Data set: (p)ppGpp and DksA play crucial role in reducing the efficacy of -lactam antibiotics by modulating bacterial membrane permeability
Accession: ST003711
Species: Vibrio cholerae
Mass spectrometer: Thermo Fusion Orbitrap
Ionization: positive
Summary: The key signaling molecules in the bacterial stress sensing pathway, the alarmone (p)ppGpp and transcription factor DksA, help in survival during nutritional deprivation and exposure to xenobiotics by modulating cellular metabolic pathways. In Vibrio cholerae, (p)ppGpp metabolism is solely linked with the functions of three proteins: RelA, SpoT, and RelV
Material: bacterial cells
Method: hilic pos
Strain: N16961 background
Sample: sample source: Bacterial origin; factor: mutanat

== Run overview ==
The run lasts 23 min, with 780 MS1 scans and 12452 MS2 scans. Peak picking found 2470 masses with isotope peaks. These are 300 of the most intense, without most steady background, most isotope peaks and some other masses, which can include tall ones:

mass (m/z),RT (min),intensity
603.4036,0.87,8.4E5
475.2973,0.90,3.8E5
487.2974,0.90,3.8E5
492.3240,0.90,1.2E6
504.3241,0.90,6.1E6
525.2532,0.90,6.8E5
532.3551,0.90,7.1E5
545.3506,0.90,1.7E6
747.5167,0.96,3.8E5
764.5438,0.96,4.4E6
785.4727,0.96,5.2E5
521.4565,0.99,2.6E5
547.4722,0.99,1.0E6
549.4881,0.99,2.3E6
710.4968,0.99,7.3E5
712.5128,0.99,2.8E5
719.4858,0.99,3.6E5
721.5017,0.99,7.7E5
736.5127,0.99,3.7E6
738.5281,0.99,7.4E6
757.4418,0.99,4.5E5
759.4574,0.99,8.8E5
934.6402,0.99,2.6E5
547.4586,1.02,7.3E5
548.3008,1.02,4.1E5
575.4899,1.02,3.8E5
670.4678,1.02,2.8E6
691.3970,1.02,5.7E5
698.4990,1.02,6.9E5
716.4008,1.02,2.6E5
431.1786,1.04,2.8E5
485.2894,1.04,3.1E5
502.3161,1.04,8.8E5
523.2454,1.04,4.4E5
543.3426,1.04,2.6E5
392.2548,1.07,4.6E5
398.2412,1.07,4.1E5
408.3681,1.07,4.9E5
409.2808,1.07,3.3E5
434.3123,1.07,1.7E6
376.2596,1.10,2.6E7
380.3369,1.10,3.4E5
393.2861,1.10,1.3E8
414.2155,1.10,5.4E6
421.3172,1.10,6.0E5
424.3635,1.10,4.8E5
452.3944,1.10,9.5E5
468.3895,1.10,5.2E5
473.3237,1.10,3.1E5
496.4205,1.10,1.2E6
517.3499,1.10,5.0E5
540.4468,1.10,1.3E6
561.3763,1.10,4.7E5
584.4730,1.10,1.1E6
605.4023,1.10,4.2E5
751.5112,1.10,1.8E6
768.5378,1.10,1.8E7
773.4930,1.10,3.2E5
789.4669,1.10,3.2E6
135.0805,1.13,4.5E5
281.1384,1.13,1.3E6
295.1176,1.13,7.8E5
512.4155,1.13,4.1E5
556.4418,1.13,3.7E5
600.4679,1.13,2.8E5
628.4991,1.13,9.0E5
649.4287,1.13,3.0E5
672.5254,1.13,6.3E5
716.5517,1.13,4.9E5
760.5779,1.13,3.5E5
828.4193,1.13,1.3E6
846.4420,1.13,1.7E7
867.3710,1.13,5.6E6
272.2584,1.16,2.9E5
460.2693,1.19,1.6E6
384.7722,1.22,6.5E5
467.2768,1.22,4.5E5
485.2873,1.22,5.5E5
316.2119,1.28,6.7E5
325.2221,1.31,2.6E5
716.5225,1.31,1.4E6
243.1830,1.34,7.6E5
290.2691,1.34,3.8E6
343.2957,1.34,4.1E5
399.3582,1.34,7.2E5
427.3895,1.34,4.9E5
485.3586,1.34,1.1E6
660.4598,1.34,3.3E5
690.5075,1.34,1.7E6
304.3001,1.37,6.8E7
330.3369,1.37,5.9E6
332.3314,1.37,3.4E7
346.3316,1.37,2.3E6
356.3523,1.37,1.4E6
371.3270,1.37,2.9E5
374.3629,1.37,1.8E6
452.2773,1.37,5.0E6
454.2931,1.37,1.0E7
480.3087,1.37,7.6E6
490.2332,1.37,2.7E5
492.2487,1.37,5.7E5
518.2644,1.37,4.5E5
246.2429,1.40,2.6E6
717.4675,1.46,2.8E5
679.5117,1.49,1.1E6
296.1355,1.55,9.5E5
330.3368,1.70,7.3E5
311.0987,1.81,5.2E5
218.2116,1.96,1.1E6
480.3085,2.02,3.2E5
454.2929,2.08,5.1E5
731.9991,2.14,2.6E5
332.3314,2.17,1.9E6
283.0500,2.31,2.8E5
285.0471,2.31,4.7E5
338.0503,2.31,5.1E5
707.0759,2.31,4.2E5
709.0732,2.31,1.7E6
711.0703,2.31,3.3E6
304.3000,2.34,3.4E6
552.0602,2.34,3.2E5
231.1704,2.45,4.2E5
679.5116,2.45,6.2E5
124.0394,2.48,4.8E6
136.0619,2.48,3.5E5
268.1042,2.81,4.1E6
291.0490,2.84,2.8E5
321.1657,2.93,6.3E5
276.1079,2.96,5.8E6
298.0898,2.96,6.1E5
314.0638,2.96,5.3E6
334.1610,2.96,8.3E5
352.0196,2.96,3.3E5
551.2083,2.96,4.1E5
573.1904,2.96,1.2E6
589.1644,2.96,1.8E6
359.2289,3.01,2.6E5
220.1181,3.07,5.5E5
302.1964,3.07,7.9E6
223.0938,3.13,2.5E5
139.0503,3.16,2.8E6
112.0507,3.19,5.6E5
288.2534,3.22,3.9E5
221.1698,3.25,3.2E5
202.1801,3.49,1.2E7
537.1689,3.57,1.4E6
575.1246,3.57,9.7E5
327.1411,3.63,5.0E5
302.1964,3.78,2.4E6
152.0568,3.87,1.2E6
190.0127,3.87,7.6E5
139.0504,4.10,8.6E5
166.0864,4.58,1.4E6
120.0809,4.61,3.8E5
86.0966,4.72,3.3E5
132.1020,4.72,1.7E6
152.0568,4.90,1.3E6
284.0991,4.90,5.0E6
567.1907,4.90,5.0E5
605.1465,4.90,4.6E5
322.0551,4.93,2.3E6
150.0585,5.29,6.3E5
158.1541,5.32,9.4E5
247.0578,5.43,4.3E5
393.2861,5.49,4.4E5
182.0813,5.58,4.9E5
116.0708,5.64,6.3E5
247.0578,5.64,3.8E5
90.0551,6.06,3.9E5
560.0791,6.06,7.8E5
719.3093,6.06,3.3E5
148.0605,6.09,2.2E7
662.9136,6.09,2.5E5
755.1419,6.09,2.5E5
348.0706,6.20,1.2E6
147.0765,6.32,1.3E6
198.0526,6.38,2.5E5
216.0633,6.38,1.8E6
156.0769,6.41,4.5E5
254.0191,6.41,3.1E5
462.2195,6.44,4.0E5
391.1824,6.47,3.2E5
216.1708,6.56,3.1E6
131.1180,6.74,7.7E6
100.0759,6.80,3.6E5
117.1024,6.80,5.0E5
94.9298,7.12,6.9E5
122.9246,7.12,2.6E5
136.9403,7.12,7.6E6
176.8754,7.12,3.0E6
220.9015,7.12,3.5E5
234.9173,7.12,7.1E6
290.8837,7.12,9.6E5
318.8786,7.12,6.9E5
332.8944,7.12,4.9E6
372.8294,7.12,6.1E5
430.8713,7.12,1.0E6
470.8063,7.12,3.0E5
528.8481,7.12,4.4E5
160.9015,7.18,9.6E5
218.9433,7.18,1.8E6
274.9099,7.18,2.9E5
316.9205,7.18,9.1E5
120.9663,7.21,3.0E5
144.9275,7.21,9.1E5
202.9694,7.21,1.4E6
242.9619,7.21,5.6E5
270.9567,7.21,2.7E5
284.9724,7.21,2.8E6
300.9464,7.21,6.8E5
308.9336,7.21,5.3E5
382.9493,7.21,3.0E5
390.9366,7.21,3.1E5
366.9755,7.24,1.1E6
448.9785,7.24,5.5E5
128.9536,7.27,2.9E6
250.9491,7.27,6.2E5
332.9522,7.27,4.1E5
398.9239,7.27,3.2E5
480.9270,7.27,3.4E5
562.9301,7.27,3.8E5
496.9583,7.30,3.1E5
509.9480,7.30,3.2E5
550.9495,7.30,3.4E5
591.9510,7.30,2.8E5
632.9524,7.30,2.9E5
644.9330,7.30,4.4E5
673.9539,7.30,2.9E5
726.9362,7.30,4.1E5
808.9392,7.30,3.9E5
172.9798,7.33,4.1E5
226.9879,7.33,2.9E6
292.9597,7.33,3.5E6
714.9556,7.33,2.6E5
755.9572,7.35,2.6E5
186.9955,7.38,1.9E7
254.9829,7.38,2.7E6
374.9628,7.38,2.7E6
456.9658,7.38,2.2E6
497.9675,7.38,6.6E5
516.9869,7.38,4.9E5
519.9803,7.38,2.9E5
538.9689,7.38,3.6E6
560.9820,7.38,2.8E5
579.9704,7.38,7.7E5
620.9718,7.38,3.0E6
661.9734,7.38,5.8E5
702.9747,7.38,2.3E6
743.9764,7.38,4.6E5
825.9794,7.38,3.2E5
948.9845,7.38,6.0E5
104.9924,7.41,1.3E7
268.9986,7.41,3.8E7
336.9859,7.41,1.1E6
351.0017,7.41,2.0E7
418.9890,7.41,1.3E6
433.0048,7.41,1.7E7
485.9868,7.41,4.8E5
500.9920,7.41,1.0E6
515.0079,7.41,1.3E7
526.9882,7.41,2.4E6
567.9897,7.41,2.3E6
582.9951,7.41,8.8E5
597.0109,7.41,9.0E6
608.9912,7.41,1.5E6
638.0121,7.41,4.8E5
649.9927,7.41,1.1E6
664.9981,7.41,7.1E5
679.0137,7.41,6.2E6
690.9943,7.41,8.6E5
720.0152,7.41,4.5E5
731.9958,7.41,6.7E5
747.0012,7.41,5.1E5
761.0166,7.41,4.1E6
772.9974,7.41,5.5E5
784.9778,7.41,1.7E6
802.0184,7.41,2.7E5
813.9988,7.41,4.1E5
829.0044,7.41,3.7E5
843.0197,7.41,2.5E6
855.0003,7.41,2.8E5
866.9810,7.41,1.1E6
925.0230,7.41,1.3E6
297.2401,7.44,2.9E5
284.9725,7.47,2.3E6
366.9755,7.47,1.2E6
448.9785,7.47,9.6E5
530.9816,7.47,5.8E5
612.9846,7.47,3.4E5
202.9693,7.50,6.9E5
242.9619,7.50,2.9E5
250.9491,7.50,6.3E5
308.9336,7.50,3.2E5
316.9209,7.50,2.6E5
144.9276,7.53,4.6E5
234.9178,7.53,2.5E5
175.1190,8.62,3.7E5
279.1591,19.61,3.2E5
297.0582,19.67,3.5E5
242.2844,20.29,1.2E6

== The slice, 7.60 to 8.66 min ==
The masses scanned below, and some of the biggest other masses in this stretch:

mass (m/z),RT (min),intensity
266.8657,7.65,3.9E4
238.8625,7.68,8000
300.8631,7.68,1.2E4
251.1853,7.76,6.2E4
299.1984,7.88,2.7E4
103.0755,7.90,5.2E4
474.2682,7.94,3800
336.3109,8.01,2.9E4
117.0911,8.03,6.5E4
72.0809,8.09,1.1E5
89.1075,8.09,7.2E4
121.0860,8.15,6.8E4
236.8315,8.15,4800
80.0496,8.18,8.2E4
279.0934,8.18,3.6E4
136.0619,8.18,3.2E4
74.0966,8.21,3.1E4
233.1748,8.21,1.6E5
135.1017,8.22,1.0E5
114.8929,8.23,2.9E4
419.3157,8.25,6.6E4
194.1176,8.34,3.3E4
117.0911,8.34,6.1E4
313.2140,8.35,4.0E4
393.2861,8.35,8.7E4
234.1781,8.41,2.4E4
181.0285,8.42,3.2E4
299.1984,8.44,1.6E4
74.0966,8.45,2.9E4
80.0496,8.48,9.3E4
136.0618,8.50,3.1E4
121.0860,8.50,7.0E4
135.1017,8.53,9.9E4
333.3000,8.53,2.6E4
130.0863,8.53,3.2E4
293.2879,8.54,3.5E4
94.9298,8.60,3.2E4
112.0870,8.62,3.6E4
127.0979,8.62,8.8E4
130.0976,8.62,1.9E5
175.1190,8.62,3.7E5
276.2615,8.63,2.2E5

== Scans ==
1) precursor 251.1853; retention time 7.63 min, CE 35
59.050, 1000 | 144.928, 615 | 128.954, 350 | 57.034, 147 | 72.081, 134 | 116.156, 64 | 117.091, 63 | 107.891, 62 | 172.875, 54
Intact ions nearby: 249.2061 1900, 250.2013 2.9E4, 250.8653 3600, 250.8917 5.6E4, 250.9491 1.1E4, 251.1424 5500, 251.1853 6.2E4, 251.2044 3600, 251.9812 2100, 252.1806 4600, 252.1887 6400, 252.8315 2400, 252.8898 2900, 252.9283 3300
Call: Fragment formulas: 117.091 C6H13O2+, 59.050 C3H7O+, 57.034 C3H5O+. C12H27O5+; most likely C12H26O5 as [M+H]+. No structure assigned. Estimated probability 0.96. Class: Organooxygen compounds.
Candidates for C12H26O5 [M+H]+, with the chance of each:
  Tetrapropylene glycol, CC(O)COC(C)COC(C)COC(C)CO 45%
  CC(O)COC(C)COCC(C)OCC(C)O 7%
  3-[3-[3-(3-hydroxypropoxy)propoxy]propoxy]propan-1-ol, OCCCOCCCOCCCOCCCO 6%
  none of these 42%

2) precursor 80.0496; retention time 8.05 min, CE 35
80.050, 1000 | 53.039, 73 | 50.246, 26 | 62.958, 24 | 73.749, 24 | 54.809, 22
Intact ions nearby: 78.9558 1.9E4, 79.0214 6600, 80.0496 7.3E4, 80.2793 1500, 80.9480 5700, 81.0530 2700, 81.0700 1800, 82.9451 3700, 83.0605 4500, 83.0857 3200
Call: Composition C5H6N+; not identified further. This scan alone may not settle the call.

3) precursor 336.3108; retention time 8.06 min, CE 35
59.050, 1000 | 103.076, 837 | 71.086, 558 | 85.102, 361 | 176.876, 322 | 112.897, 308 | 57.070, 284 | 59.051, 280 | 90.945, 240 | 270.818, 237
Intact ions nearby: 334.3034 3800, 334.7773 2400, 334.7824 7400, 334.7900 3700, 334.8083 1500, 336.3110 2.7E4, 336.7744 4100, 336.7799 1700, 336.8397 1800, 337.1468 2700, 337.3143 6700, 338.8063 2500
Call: Ion formula probably C18H42NO4+. This scan alone may not settle the call. Estimated probability 0.72.
Candidates for C18H38O4 [M+NH4]+, with the chance of each:
  1-[2-[2-(2-methoxyethoxy)ethoxy]ethoxy]undecane, CCCCCCCCCCCOCCOCCOCCOC 26%
  none of these 74%

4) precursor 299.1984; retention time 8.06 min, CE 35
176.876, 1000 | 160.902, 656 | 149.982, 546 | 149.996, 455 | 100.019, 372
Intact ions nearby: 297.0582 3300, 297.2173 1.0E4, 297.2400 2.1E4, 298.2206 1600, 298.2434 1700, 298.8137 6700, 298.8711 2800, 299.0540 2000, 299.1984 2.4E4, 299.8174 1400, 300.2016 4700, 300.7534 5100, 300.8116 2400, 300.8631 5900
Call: Composition C15H32KO3+; not identified further. This ion alone may not settle the call. Much of the strong signal is not assigned to this ion.

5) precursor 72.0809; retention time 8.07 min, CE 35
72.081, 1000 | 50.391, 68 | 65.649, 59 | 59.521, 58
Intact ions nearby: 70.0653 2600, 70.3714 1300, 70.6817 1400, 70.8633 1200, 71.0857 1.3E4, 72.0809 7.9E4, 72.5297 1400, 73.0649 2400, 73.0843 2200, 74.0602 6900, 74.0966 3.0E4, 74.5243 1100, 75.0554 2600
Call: Composition C4H10N+; not identified further. This ion alone may not settle the call.

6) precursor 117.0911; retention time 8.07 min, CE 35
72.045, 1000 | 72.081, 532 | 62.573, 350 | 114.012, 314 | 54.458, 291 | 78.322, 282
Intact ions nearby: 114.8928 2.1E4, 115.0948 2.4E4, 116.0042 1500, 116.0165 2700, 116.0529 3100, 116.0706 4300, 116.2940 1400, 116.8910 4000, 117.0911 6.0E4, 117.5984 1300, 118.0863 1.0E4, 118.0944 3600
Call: Composition C6H13O2+; not identified further. Possibly formed in the source. Much of the strong signal is not assigned to this ion.

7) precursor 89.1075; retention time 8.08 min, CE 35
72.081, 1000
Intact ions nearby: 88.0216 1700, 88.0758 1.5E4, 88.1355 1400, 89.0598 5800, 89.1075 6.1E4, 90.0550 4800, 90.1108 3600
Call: [M+H]+ of C4H12N2, probably Putrescine, NCCCCN. Estimated probability 0.76. Class: Organonitrogen compounds.
Candidates for C4H12N2 [M+H]+, with the chance of each:
  Putrescine, NCCCCN 76%
  none of these 24%

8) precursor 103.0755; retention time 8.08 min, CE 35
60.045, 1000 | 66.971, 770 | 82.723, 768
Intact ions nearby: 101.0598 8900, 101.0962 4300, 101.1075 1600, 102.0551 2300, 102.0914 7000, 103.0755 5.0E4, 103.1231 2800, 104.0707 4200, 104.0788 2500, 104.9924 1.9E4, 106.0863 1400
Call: Composition C5H11O2+; not identified further. This scan alone may not settle the call. Much of the strong signal is not assigned to this ion.

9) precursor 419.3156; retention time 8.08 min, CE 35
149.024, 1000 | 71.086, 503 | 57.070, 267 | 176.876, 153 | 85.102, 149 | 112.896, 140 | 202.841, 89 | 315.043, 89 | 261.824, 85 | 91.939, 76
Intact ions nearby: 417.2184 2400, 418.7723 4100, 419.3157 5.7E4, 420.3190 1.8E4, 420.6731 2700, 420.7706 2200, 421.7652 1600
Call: Ranked ion formulas (unconfirmed): C26H43O4+, score 0.74.

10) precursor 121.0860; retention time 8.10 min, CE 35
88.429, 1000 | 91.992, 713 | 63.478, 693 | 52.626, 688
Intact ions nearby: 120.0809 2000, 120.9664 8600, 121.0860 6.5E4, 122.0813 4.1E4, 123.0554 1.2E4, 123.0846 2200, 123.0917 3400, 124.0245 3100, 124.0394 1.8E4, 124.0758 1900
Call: Ion formula probably C5H13O3+. This scan alone may not settle the call. Much of the strong signal is not assigned to this ion.

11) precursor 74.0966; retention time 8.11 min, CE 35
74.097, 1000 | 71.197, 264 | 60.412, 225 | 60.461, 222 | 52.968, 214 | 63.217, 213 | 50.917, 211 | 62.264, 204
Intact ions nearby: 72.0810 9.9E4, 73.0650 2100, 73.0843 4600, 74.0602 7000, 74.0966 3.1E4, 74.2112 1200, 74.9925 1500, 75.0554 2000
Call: Composition C4H12N+; not identified further. This scan alone may not settle the call. Much of the strong signal is not assigned to this ion.

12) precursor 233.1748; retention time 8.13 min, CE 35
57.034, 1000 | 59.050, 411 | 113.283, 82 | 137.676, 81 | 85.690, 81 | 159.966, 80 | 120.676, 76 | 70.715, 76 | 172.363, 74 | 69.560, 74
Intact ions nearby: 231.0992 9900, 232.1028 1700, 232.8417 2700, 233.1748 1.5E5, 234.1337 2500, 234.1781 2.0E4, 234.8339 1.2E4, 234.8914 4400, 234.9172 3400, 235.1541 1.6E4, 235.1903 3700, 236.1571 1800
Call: Fragment formulas: 59.050 C3H7O+, 57.034 C3H5O+. Composition C12H25O4+; not identified further. Estimated probability 0.97.
Candidates, with the chance of each:
  3-[3-(3-prop-2-enoxypropoxy)propoxy]propan-1-ol, C=CCOCCCOCCCOCCCO as [M+H]+ 6%
  Tetrapropylene glycol, CC(O)COC(C)COC(C)COC(C)CO as [M+H-H2O]+ 6%
  CC=COC(C)COCC(C)OCC(C)O as [M+H]+ (in silico) 4%
  none of these 84%

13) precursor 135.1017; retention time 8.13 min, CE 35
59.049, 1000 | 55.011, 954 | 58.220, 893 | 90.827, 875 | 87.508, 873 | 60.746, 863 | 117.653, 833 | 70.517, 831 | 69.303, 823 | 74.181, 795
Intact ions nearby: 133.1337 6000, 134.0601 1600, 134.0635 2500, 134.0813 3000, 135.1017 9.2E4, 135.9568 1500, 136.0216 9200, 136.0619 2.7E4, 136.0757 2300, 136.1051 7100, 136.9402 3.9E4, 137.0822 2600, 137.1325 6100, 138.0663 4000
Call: Composition C6H15O3+; not identified further. This scan alone may not settle the call. Much of the strong signal is not assigned to this ion.

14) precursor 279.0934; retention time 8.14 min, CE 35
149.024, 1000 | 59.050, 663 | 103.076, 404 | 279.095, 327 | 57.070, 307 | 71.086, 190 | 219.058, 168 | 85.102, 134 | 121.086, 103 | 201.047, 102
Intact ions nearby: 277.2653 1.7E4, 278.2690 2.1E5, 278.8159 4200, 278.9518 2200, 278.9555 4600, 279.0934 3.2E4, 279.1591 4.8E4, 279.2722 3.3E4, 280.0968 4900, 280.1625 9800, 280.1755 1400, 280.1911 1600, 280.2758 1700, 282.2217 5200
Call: Ion formula probably C18H16OP+. The spectrum may be mixed.

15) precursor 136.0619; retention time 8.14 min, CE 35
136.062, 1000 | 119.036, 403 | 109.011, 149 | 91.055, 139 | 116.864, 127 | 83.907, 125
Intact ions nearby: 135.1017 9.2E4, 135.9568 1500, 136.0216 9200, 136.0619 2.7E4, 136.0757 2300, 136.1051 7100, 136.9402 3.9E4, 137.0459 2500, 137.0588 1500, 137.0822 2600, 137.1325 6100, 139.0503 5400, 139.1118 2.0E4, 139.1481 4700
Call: Composition C5H6N5+; not identified further.

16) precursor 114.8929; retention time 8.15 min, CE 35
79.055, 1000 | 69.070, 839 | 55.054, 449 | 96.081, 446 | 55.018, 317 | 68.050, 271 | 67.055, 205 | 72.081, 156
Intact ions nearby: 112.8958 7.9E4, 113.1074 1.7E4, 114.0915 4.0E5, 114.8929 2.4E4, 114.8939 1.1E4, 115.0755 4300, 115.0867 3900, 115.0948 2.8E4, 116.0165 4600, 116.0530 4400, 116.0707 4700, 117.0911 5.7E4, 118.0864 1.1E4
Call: No annotation. The spectrum may be mixed.

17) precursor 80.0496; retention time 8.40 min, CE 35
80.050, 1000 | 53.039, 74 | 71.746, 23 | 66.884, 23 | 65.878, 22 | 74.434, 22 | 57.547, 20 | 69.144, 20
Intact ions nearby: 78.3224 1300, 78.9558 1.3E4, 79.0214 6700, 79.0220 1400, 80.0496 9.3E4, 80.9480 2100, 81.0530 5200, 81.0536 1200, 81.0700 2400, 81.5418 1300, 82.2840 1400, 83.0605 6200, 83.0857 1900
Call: Composition C5H6N+; not identified further.

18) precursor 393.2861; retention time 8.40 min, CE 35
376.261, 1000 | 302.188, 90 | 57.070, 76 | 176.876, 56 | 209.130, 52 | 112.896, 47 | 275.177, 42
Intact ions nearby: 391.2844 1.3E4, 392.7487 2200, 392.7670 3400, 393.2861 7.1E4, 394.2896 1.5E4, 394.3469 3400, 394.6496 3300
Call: [M+NH4]+ of C21H33N3O3; a weak lead is CC(C)(C)C(=O)Nc1cc(NC(=O)C(C)(C)C)cc(NC(=O)C(C)(C)C)c1 or something close to it. Estimated probability 0.51. Class: Benzene and substituted derivatives.
Candidates for C21H33N3O3 [M+NH4]+, with the chance of each:
  CC(C)(C)C(=O)Nc1cc(NC(=O)C(C)(C)C)cc(NC(=O)C(C)(C)C)c1 43%
  none of these 57%

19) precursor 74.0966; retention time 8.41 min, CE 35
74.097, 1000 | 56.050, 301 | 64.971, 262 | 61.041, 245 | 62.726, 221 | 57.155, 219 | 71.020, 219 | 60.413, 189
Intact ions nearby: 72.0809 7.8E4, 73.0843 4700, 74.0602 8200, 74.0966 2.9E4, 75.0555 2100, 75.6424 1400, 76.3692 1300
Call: Ion formula probably C4H12N+. Much of the strong signal is not assigned to this ion.

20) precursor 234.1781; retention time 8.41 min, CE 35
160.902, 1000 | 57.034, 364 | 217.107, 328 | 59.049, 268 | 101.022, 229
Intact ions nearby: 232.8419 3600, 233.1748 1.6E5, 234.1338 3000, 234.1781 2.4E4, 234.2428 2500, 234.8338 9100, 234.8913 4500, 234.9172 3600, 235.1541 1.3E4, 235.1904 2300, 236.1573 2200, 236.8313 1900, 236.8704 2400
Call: Composition C12H25O4+; not identified further. The selected precursor is its M+1 isotope peak.

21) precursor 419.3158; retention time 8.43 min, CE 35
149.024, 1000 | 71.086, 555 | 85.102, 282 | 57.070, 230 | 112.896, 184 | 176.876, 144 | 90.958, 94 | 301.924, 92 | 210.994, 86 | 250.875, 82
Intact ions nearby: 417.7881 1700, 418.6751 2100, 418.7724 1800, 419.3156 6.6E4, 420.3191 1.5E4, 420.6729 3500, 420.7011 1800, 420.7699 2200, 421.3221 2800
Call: C26H43O4+; most likely C26H42O4 as [M+H]+. No structure assigned. Estimated probability 0.93. Class: Benzene and substituted derivatives. This scan alone may not settle the call.

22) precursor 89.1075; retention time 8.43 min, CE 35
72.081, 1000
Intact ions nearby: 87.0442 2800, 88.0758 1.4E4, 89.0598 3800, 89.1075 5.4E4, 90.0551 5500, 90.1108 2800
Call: C4H13N2+; most likely C4H12N2 as [M+H]+. No structure assigned. Estimated probability 0.78. Class: Organonitrogen compounds. This scan alone may not settle the call.
Candidates for C4H12N2 [M+H]+, with the chance of each:
  Putrescine, NCCCCN 33%
  1,1-Dimethylethylenediamine, CN(C)CCN 5%
  N-Ethylethylenediamine, CCNCCN 5%
  none of these 57%

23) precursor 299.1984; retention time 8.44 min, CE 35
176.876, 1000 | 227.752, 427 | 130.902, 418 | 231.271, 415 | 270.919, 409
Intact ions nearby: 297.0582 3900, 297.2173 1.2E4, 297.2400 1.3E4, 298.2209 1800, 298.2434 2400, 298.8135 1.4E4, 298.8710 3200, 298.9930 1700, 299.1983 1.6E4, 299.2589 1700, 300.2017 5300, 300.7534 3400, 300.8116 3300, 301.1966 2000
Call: Composition C15H32KO3+; not identified further. This ion alone may not settle the call. Much of the strong signal is not assigned to this ion. The spectrum may be mixed.

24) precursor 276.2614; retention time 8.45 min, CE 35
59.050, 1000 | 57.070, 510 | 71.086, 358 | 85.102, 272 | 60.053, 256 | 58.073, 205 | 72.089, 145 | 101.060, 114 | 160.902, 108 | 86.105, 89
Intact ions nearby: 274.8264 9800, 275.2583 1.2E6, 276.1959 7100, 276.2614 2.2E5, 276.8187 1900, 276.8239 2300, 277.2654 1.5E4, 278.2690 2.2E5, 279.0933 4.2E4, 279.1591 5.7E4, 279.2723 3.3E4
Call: C16H35O3+; most likely C16H34O3 as [M+H]+. No structure assigned. The selected precursor is its M+1 isotope peak. Estimated probability 0.92.

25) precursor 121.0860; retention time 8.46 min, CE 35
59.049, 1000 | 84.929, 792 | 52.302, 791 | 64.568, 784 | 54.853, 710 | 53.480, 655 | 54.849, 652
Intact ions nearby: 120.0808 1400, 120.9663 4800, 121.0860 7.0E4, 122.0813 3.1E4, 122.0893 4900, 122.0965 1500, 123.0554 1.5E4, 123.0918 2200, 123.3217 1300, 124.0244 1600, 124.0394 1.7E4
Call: Composition C5H13O3+; not identified further. This scan alone may not settle the call. Much of the strong signal is not assigned to this ion.

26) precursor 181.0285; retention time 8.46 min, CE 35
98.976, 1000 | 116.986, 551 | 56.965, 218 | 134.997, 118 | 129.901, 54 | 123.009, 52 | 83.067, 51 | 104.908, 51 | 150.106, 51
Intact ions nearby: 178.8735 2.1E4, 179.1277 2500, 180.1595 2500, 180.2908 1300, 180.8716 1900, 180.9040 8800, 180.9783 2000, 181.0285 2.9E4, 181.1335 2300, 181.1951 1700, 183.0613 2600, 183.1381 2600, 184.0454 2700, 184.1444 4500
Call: Likely inorganic or metal-containing ion. Estimated probability 0.80.

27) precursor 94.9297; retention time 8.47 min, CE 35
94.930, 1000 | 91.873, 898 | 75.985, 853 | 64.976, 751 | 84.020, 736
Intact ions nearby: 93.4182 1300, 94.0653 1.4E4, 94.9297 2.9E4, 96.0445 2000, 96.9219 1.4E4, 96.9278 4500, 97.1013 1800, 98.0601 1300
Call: Likely inorganic or metal-containing ion. Estimated probability 0.65.

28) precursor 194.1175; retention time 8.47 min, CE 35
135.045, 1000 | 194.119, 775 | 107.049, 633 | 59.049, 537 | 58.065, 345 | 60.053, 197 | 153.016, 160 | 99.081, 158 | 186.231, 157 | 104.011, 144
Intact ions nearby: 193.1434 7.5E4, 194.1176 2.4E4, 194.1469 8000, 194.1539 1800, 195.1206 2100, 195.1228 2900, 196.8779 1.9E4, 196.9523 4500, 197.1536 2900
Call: Composition C11H16NO2+; not identified further. Estimated probability 1.00.
Candidates for C11H16NO2 [M]+, with the chance of each:
  (4-carboxyphenyl)methyl-trimethylazanium, C[N+](C)(C)Cc1ccc(C(=O)O)cc1 33%
  none of these 67%

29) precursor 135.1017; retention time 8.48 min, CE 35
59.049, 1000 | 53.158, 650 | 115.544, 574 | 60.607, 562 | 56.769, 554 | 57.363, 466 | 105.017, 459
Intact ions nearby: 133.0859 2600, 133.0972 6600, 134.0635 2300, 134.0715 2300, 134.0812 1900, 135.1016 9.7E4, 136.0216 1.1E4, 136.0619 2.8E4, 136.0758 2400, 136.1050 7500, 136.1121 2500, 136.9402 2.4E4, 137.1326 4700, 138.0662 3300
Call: Composition C6H15O3+; not identified further. This scan alone may not settle the call. Much of the strong signal is not assigned to this ion.

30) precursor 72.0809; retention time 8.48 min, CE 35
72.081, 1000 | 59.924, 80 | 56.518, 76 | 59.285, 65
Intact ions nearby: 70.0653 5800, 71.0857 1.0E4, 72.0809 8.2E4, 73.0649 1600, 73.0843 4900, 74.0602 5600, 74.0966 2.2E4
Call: This mass peaks at the same time as that of scan 7, and the two masses fit one molecule, C4H12N2, as [M+H]+ there and [M+H-NH3]+ here. So this ion is probably C4H10N+.

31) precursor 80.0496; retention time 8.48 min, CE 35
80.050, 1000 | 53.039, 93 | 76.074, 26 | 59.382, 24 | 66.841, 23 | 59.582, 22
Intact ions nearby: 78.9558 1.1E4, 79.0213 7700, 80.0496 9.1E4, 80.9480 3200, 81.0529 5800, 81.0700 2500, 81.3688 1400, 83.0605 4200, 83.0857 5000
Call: Composition C5H6N+; not identified further. This scan alone may not settle the call.

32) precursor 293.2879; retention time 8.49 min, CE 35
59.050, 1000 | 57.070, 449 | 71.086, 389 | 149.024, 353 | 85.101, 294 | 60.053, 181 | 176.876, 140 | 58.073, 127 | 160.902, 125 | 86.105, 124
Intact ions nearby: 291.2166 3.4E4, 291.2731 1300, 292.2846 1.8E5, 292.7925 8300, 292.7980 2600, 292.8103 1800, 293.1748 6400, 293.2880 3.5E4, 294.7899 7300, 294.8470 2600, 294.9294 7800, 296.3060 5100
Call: C16H38NO3+; most likely C16H34O3 as [M+NH4]+. No structure assigned. The selected precursor is its M+1 isotope peak. Estimated probability 0.89.

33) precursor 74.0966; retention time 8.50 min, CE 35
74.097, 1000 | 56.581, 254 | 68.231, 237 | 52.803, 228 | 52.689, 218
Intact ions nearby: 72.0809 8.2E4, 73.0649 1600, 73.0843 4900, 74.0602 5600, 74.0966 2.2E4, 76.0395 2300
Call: Composition C4H12N+; not identified further. This scan alone may not settle the call.

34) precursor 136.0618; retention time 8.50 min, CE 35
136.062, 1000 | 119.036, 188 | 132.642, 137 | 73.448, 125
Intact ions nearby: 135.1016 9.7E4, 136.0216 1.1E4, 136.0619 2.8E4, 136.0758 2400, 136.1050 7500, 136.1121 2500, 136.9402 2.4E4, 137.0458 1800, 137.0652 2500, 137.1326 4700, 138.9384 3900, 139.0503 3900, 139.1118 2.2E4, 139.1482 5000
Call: Composition C5H6N5+; not identified further. This scan alone may not settle the call.

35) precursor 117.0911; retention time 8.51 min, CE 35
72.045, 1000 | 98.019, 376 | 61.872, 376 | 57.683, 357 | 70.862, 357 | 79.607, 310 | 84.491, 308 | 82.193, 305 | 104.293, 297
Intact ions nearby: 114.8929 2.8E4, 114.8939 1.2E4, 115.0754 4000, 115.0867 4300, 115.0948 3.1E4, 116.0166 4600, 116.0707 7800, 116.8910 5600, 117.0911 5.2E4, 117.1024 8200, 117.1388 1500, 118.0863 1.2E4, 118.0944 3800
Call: Composition C6H13O2+; not identified further. This scan alone may not settle the call. Much of the strong signal is not assigned to this ion.

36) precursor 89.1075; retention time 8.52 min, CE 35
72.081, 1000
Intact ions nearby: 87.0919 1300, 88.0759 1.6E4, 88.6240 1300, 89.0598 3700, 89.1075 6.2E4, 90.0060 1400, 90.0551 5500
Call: C4H13N2+; most likely C4H12N2 as [M+H]+. No structure assigned. Estimated probability 0.88. Class: Organonitrogen compounds.

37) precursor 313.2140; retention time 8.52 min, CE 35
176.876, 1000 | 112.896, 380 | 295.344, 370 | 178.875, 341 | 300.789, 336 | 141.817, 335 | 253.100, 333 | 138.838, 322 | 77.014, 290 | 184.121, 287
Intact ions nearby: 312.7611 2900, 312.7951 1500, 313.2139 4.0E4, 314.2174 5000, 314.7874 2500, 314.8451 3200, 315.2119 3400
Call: Composition C16H34KO3+; not identified further. This ion alone may not settle the call. Much of the strong signal is not assigned to this ion.

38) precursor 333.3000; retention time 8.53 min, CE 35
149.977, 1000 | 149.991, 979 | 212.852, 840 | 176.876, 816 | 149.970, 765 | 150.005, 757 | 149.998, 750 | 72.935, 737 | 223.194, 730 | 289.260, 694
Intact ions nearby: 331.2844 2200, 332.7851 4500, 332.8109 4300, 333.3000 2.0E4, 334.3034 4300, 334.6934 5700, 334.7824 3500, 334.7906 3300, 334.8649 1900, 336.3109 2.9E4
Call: Ion formula probably C19H41O4+. This scan alone may not settle the call. Much of the strong signal is not assigned to this ion.

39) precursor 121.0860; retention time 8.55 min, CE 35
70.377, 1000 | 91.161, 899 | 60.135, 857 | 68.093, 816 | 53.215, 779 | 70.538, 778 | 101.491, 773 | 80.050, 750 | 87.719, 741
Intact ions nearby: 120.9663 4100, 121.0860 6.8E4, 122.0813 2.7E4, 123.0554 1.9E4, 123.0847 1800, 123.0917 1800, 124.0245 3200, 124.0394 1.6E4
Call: Composition C5H13O3+; not identified further. This scan alone may not settle the call. Much of the strong signal is not assigned to this ion.

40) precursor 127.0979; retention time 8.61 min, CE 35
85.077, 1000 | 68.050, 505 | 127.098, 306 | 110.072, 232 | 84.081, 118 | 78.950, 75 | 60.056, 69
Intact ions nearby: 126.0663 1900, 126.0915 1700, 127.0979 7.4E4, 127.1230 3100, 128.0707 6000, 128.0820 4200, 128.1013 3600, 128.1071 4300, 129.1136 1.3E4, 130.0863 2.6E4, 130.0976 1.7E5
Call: C5H11N4+; most likely C5H10N4 as [M+H]+. No structure assigned. Estimated probability 0.86.
Candidates for C5H10N4 [M+H]+, with the chance of each:
  2-(3-cyanopropyl)guanidine, N#CCCCN=C(N)N 32%
  5-methyl-4,5-dihydropyrimidine-2,6-diamine, CC1CN=C(N)N=C1N 5%
  5,5-dimethyl-2H-1,2,4-triazin-3-amine, CC1(C)C=NNC(N)=N1 4%
  N=C(N)N1CCCC1=N (in silico) 3%
  none of these 56%

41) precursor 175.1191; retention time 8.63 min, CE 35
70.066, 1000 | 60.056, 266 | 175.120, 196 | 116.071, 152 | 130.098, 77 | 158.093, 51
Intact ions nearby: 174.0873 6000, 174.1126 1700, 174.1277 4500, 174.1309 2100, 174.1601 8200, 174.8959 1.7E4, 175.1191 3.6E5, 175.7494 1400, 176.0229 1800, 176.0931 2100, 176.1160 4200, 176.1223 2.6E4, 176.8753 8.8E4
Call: Assigned product ions: 116.071 C5H10NO2+, 70.066 C4H8N+. Arginine, C6H14N4O2, [M+H]+, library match (level 2). SMILES N=C(N)NCCCC(N)C(=O)O. (Organic acids and derivatives / Carboxylic acids and derivatives)

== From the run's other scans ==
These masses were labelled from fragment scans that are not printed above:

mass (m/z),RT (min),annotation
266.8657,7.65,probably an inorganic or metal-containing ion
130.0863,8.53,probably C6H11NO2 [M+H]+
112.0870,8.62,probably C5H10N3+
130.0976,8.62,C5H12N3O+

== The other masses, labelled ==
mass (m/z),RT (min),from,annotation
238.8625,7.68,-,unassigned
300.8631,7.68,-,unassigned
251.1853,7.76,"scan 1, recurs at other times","probably C12H26O5 [M+H]+ (perhaps background, or a peak's tail)"
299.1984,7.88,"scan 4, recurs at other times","probably C15H32KO3+ (the spectrum may be mixed) (perhaps background, or a peak's tail)"
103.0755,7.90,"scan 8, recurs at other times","probably C5H11O2+ (the spectrum may be mixed) (perhaps background, or a peak's tail)"
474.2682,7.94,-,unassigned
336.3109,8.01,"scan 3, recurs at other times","tentatively C18H42NO4+ (perhaps background, or a peak's tail)"
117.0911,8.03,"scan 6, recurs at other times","probably C6H13O2+ (the spectrum may be mixed) (perhaps background, or a peak's tail)"
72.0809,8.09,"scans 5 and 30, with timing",probably [M+H-NH3]+ of the molecule that gives 89.1075 (likely Putrescine)
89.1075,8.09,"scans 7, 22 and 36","likely Putrescine, C4H12N2 [M+H]+"
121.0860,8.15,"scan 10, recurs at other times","tentatively C5H13O3+ (the spectrum may be mixed) (perhaps background, or a peak's tail)"
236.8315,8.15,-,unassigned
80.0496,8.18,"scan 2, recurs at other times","probably C5H6N+ (perhaps background, or a peak's tail)"
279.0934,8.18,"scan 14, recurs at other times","tentatively C18H16OP+ (the spectrum may be mixed) (perhaps background, or a peak's tail)"
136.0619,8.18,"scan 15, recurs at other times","probably C5H6N5+ (perhaps background, or a peak's tail)"
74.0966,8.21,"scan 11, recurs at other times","probably C4H12N+ (the spectrum may be mixed) (perhaps background, or a peak's tail)"
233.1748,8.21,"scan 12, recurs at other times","C12H25O4+ (perhaps background, or a peak's tail)"
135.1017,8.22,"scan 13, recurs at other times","probably C6H15O3+ (the spectrum may be mixed) (perhaps background, or a peak's tail)"
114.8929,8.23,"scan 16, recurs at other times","unassigned (perhaps background, or a peak's tail)"
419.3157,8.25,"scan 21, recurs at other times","probably C26H42O4 [M+H]+ (perhaps background, or a peak's tail)"
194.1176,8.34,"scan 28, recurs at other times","C11H16NO2+ (perhaps background, or a peak's tail)"
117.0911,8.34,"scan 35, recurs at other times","probably C6H13O2+ (the spectrum may be mixed) (perhaps background, or a peak's tail)"
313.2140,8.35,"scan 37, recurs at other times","probably C16H34KO3+ (the spectrum may be mixed) (perhaps background, or a peak's tail)"
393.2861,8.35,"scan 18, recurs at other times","tentatively CC(C)(C)C(=O)Nc1cc(NC(=O)C(C)(C)C)cc(NC(=O)C(C)(C)C)c1 or an isomer, C21H33N3O3 [M+NH4]+, usually a lab contaminant (perhaps background, or a peak's tail)"
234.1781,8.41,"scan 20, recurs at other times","perhaps an isotope peak of C12H25O4+ (perhaps background, or a peak's tail)"
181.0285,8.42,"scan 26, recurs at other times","probably an inorganic or metal-containing ion (perhaps background, or a peak's tail)"
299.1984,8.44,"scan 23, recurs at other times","probably C15H32KO3+ (the spectrum may be mixed) (perhaps background, or a peak's tail)"
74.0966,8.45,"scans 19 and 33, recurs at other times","tentatively C4H12N+ (the spectrum may be mixed) (perhaps background, or a peak's tail)"
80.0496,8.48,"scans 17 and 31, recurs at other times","probably C5H6N+ (perhaps background, or a peak's tail)"
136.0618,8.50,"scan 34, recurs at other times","probably C5H6N5+ (perhaps background, or a peak's tail)"
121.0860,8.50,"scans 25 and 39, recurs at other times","probably C5H13O3+ (the spectrum may be mixed) (perhaps background, or a peak's tail)"
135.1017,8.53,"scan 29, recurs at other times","probably C6H15O3+ (the spectrum may be mixed) (perhaps background, or a peak's tail)"
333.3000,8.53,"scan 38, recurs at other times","tentatively C19H41O4+ (the spectrum may be mixed) (perhaps background, or a peak's tail)"
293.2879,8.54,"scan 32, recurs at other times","perhaps an isotope peak of C16H38NO3+ (perhaps background, or a peak's tail)"
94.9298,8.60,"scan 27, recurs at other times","probably an inorganic or metal-containing ion (perhaps background, or a peak's tail)"
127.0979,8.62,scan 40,probably C5H10N4 [M+H]+
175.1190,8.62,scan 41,"putatively Arginine, C6H14N4O2 [M+H]+"
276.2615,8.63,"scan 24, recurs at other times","perhaps an isotope peak of C16H35O3+ (perhaps background, or a peak's tail)"

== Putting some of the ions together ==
- At 8.09 min, 2 masses probably come from one molecule, likely Putrescine (C4H12N2): 89.1075 [M+H]+ and 72.0809 [M+H-NH3]+.